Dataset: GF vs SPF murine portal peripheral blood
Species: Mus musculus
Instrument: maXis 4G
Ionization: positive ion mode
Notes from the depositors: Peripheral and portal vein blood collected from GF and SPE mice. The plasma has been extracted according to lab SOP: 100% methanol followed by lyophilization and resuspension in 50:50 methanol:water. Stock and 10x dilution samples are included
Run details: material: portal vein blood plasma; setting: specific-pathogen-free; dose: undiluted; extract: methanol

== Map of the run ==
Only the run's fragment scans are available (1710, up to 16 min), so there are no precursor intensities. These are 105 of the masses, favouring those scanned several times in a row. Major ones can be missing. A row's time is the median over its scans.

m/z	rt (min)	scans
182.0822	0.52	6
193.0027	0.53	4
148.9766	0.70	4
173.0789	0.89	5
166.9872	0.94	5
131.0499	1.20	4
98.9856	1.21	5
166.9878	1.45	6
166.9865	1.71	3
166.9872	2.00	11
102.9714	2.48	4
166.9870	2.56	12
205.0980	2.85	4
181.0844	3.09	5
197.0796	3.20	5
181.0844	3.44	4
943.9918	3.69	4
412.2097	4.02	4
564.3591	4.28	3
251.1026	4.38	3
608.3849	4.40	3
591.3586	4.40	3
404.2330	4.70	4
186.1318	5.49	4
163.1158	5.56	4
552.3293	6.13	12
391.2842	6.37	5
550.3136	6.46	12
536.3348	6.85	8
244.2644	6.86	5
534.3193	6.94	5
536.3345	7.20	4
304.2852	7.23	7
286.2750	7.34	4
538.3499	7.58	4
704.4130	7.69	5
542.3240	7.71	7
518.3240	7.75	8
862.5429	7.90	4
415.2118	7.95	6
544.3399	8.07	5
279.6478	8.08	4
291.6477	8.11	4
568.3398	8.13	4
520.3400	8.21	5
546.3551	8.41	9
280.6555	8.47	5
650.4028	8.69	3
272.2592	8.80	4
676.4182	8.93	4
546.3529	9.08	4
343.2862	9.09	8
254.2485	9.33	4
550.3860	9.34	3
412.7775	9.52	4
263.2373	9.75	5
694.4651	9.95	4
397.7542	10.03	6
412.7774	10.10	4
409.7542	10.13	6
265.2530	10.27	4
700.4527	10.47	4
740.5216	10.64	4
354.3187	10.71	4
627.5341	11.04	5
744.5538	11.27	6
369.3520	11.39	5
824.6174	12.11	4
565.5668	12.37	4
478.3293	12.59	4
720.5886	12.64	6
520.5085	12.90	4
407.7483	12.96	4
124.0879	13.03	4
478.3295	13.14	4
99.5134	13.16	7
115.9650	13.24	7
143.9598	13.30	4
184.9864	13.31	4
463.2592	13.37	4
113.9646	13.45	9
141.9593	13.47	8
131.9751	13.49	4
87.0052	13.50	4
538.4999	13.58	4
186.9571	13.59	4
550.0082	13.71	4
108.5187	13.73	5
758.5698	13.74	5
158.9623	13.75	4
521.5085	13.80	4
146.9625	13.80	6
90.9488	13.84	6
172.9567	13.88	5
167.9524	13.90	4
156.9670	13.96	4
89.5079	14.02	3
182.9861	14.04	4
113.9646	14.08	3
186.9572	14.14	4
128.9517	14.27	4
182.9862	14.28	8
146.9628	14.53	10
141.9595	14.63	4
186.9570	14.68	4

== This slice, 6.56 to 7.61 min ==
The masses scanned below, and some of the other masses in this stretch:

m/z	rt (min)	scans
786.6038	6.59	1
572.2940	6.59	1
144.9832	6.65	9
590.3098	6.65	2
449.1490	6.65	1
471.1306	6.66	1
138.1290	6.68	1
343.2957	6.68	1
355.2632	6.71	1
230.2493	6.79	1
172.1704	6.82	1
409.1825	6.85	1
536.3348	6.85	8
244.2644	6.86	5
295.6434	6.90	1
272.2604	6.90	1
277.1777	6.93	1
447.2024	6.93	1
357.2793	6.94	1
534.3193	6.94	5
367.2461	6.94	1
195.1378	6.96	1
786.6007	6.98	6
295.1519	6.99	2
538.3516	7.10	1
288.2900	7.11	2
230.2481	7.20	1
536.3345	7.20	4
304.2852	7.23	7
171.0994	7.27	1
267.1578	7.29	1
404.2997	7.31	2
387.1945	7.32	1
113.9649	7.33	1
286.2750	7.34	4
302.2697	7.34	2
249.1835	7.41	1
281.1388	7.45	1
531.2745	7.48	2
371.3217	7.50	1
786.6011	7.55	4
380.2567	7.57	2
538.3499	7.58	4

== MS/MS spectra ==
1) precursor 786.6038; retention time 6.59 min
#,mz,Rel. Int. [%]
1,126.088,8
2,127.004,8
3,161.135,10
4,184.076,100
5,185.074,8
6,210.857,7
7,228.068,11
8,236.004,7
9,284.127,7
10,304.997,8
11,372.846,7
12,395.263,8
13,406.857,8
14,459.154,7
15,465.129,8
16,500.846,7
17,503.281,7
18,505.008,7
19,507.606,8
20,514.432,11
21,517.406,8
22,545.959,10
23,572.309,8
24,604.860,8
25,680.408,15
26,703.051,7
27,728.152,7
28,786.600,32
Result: phosphatidylcholine; PC 36:2; C44H84NO8P; [M+H]+.
Annotated peaks: 127.004 C5H3O4+ | 184.076 C12H10NO+ | 228.068 C13H10NO3+ | 284.127 C10H23NO6P+ | 503.281 C25H44O8P+ | 517.406 C29H58O5P+ | 786.600 precursor

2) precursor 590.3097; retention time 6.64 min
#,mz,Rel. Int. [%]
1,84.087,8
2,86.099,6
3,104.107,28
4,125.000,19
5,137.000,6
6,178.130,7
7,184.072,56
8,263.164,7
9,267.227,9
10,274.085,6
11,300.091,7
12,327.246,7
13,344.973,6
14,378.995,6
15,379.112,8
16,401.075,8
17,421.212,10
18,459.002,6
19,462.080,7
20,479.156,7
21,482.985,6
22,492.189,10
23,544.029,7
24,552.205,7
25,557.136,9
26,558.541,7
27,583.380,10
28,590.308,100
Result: Unknown.

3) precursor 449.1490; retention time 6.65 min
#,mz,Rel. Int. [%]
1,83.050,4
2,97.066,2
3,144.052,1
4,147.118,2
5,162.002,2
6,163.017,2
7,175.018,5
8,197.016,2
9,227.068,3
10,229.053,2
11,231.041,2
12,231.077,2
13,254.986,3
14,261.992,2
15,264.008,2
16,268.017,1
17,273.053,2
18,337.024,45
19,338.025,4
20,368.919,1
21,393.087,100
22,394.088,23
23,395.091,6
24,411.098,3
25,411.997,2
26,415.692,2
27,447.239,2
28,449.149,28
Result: [M+H]+ of C19H30O8P2; best candidate, uncertain: CC(C)(C)c1ccc(OP2(=O)OCC3(COP(=O)(O)OC3)CO2)c(C(C)(C)C)c1.
Annotated peaks: 83.050 C5H7O+ | 337.024 C11H15O8P2+ loss of C8H16 | 393.087 C15H23O8P2+ loss of C4H8 | 449.149 precursor
Possible structures for C19H30O8P2 [M+H]+ (probability): 52% CC(C)(C)c1ccc(OP2(=O)OCC3(COP(=O)(O)OC3)CO2)c(C(C)(C)C)c1 | 48% not listed

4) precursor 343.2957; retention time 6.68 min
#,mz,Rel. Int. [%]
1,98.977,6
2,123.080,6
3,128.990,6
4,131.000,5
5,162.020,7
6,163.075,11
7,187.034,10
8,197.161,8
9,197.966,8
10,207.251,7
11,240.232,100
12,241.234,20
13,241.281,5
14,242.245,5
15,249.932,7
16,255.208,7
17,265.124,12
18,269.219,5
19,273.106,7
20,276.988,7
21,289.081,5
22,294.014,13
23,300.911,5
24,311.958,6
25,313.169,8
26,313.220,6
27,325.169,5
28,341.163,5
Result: Tentative composition C19H39N2O3+.

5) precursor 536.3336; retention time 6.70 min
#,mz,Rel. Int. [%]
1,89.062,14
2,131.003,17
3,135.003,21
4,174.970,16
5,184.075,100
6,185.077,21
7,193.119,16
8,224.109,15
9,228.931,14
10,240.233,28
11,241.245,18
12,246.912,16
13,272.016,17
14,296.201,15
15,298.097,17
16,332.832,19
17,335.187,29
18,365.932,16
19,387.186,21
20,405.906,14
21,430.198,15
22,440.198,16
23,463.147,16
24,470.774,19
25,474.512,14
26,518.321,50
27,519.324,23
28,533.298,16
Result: Tentative composition C26H51NO8P+. A better scan would help confirm this. Much of the strong signal is not assigned to this ion.

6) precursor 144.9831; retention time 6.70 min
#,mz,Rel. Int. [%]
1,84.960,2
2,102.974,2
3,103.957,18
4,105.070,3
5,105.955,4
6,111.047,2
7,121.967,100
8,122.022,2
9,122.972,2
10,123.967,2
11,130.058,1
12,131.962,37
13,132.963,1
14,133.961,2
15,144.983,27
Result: Reads as chromium adduct ion (CrC2H7NO3+). A better scan would help confirm this.

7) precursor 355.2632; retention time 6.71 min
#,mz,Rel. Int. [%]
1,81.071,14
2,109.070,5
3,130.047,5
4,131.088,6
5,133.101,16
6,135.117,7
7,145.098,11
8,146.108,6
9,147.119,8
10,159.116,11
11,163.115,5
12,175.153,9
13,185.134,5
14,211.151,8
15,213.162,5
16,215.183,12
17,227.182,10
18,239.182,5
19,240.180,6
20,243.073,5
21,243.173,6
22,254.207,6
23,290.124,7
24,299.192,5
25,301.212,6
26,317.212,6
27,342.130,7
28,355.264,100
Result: Tentative composition C24H35O2+. A better scan would help confirm this.

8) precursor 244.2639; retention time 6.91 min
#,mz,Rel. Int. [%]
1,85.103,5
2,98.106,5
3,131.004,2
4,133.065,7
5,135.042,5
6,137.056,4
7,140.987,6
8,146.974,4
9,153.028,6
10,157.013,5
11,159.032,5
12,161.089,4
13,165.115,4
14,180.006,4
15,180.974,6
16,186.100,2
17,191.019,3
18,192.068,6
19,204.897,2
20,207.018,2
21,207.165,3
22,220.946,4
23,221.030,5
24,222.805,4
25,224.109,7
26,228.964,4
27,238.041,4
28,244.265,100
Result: Tentative composition C15H34NO+.

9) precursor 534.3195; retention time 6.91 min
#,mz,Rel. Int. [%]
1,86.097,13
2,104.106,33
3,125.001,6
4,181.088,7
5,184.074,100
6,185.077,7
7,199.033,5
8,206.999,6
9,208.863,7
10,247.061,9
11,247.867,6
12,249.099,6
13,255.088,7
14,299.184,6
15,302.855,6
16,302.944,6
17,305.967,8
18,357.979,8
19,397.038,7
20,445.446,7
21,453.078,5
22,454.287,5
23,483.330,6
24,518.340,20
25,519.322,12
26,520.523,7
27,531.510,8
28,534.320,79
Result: Composition C26H49NO8P+; not identified further. Likely class: Glycerophospholipids.
Annotated peaks: 86.097 C5H12N+ | 125.001 C2H6O4P+ | 184.074 C5H15NO4P+ | 247.061 C13H11O5+ | 534.320 precursor

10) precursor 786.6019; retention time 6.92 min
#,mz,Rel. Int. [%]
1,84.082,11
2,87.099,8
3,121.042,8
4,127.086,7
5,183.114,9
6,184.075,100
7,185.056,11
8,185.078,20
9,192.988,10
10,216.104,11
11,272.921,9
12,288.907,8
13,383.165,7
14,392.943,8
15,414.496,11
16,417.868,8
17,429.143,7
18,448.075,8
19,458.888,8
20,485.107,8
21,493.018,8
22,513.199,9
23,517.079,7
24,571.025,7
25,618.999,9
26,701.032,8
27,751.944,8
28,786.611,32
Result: PC 36:2, C44H84NO8P, [M+H]+; phosphatidylcholine by its class-specific fragments.
Annotated peaks: 84.082 C5H10N+ | 184.075 C5H15NO4P+ | 216.104 C13H14NO2+ | 786.611 precursor

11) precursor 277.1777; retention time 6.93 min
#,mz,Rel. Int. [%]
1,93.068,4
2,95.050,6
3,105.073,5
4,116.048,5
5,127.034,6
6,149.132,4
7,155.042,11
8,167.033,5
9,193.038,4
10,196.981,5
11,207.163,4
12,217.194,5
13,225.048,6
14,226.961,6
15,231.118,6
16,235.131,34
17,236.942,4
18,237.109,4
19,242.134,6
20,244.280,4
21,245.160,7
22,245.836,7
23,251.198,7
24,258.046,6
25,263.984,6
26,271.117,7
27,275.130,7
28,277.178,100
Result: Tentative composition C15H26NaO3+.

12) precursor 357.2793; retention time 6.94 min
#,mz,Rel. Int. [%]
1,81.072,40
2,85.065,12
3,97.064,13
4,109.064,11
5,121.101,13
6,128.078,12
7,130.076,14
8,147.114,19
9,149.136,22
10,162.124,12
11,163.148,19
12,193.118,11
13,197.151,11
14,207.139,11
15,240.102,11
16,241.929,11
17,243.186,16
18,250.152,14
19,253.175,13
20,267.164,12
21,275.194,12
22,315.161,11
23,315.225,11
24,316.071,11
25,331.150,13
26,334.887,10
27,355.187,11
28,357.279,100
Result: Composition C24H37O2+; not identified further. A better scan would help confirm this. Much of the strong signal is not assigned to this ion.

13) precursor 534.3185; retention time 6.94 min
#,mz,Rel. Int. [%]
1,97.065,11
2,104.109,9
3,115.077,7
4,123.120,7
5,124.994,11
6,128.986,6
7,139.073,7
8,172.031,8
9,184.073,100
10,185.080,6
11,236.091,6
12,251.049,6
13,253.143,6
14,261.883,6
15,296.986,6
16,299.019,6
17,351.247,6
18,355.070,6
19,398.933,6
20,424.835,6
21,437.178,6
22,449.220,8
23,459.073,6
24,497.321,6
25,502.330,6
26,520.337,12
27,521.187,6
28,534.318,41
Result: Composition C26H49NO8P+; not identified further.

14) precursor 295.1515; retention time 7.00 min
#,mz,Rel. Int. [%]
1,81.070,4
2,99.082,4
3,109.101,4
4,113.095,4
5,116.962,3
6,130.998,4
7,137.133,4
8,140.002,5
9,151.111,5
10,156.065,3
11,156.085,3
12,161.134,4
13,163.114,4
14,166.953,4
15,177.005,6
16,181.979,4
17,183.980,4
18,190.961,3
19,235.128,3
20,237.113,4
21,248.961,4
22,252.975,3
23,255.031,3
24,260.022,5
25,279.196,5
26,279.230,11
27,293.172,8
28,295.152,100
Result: Small ions: 137.133 C10H17+, 109.101 C8H13+, 99.082 C6H11O+, 81.070 C6H9+.

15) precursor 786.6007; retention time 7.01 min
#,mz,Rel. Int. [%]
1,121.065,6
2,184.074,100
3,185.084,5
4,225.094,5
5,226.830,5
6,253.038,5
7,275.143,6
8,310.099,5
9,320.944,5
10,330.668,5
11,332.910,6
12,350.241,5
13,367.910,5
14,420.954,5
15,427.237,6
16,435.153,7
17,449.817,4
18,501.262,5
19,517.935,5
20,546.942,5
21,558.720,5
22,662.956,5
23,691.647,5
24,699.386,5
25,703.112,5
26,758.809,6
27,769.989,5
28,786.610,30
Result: Level 3: PC 36:2 | C44H84NO8P | [M+H]+. Sum composition; the individual chains are not resolved.
Annotated peaks: 121.065 C8H9O+ | 184.074 C5H15NO4P+ | 275.143 C13H24O4P+ | 786.610 precursor

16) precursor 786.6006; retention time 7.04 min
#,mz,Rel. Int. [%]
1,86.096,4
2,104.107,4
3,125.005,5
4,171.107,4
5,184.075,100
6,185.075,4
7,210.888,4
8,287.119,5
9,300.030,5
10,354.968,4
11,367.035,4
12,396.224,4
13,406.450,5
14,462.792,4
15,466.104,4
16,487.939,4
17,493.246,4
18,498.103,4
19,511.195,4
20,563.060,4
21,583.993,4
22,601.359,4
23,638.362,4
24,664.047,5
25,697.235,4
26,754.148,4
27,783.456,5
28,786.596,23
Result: [M+H]+ of PC 36:2, C44H84NO8P (rule-based lipid annotation). Sum composition; the individual chains are not resolved.
Annotated peaks: 86.096 C5H12N+ | 184.075 C5H15NO4P+

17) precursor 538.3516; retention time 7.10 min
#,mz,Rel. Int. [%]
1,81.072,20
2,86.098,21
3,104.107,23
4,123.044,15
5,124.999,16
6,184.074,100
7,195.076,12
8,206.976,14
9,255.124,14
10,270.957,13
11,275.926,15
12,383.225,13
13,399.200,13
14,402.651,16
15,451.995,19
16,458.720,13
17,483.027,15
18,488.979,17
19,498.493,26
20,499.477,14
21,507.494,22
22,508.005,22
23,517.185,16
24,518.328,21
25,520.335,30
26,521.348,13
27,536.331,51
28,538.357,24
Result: Tentative composition C26H53NO8P+.

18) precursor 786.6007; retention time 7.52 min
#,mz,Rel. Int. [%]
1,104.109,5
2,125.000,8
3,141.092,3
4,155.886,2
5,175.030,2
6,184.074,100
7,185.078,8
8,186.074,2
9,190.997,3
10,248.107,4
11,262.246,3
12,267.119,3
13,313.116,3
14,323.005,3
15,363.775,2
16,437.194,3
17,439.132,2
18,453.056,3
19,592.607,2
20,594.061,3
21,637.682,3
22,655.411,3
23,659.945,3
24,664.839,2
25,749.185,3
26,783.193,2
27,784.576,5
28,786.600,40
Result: [M+H]+ of PC 36:2, C44H84NO8P (rule-based lipid annotation).
Annotated peaks: 125.000 C2H6O4P+ | 184.074 C5H15NO4P+ | 786.600 precursor

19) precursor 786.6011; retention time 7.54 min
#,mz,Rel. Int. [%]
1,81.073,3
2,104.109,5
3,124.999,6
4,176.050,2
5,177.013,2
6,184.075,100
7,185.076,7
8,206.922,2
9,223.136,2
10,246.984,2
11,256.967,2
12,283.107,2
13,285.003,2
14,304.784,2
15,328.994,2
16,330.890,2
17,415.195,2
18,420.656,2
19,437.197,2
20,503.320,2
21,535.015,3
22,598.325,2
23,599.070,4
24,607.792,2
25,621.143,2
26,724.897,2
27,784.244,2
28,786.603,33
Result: PC 36:2, C44H84NO8P, [M+H]+; phosphatidylcholine by its class-specific fragments. Sum composition; the individual chains are not resolved.
Annotated peaks: 104.109 C5H14NO+ | 184.075 C5H15NO4P+ | 786.603 precursor

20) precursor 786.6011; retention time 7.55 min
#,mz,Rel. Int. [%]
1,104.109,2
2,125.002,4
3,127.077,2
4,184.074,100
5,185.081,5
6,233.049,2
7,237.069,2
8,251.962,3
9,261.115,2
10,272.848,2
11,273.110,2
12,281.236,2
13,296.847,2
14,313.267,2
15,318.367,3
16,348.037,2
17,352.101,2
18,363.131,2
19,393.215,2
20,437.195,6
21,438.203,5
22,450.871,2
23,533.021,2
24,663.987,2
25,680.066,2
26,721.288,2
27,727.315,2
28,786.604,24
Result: [M+H]+ of PC 36:2, C44H84NO8P (rule-based lipid annotation).
Annotated peaks: 184.074 C5H15NO4P+ | 786.604 precursor

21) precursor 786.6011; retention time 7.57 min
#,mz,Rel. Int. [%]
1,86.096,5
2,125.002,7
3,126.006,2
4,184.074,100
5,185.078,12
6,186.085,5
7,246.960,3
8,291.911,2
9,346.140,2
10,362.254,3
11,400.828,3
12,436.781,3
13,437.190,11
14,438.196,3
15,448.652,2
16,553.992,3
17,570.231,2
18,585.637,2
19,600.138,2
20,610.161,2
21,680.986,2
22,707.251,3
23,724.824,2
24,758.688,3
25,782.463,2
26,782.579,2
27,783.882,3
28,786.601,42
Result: Level 3: PC 36:2 | C44H84NO8P | [M+H]+.
Annotated peaks: 86.096 C5H12N+ | 184.074 C5H15NO4P+ | 786.601 precursor

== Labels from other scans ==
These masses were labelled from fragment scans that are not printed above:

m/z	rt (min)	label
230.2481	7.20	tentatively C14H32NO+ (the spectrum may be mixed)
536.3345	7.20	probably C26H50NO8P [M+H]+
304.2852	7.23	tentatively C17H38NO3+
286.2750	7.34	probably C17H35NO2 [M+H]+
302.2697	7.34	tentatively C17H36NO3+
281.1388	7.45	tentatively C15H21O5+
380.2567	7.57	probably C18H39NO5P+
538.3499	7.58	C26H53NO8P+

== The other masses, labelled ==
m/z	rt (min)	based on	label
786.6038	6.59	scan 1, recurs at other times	PC 36:2, C44H84NO8P [M+H]+ (perhaps background, or a peak's tail)
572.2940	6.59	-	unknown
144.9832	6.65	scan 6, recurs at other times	probably a chromium adduct ion (perhaps background, or a peak's tail)
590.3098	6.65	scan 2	unknown
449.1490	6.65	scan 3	tentatively CC(C)(C)c1ccc(OP2(=O)OCC3(COP(=O)(O)OC3)CO2)c(C(C)(C)C)c1, C19H30O8P2 [M+H]+, usually a lab contaminant
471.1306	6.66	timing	probably [M+Na]+ of the molecule that gives 449.1490 (C19H30O8P2), usually a lab contaminant
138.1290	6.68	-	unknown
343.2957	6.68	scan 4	tentatively C19H39N2O3+
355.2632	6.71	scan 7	tentatively C24H35O2+
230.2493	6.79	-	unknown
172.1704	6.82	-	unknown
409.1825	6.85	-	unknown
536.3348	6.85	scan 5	tentatively C26H51NO8P+ (the spectrum may be mixed)
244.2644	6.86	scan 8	tentatively C15H34NO+
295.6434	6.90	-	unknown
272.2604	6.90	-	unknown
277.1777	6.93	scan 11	tentatively C15H26NaO3+
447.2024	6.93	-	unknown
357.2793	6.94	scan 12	probably C24H37O2+ (the spectrum may be mixed)
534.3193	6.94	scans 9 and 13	C26H49NO8P+
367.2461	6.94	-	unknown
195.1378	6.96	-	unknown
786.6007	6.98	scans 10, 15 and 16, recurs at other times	PC 36:2, C44H84NO8P [M+H]+ (perhaps background, or a peak's tail)
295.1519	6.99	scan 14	unknown
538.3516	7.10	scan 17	tentatively C26H53NO8P+
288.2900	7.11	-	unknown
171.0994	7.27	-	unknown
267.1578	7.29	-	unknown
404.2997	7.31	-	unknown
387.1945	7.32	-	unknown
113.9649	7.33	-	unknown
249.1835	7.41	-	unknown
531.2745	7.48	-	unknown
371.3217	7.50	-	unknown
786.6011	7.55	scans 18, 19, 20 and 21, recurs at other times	PC 36:2, C44H84NO8P [M+H]+ (perhaps background, or a peak's tail)

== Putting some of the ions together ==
- At 6.65 min, 2 masses probably come from one molecule, tentatively CC(C)(C)c1ccc(OP2(=O)OCC3(COP(=O)(O)OC3)CO2)c(C(C)(C)C)c1 (C19H30O8P2), usually a lab contaminant: 449.1490 [M+H]+ and 471.1306 [M+Na]+.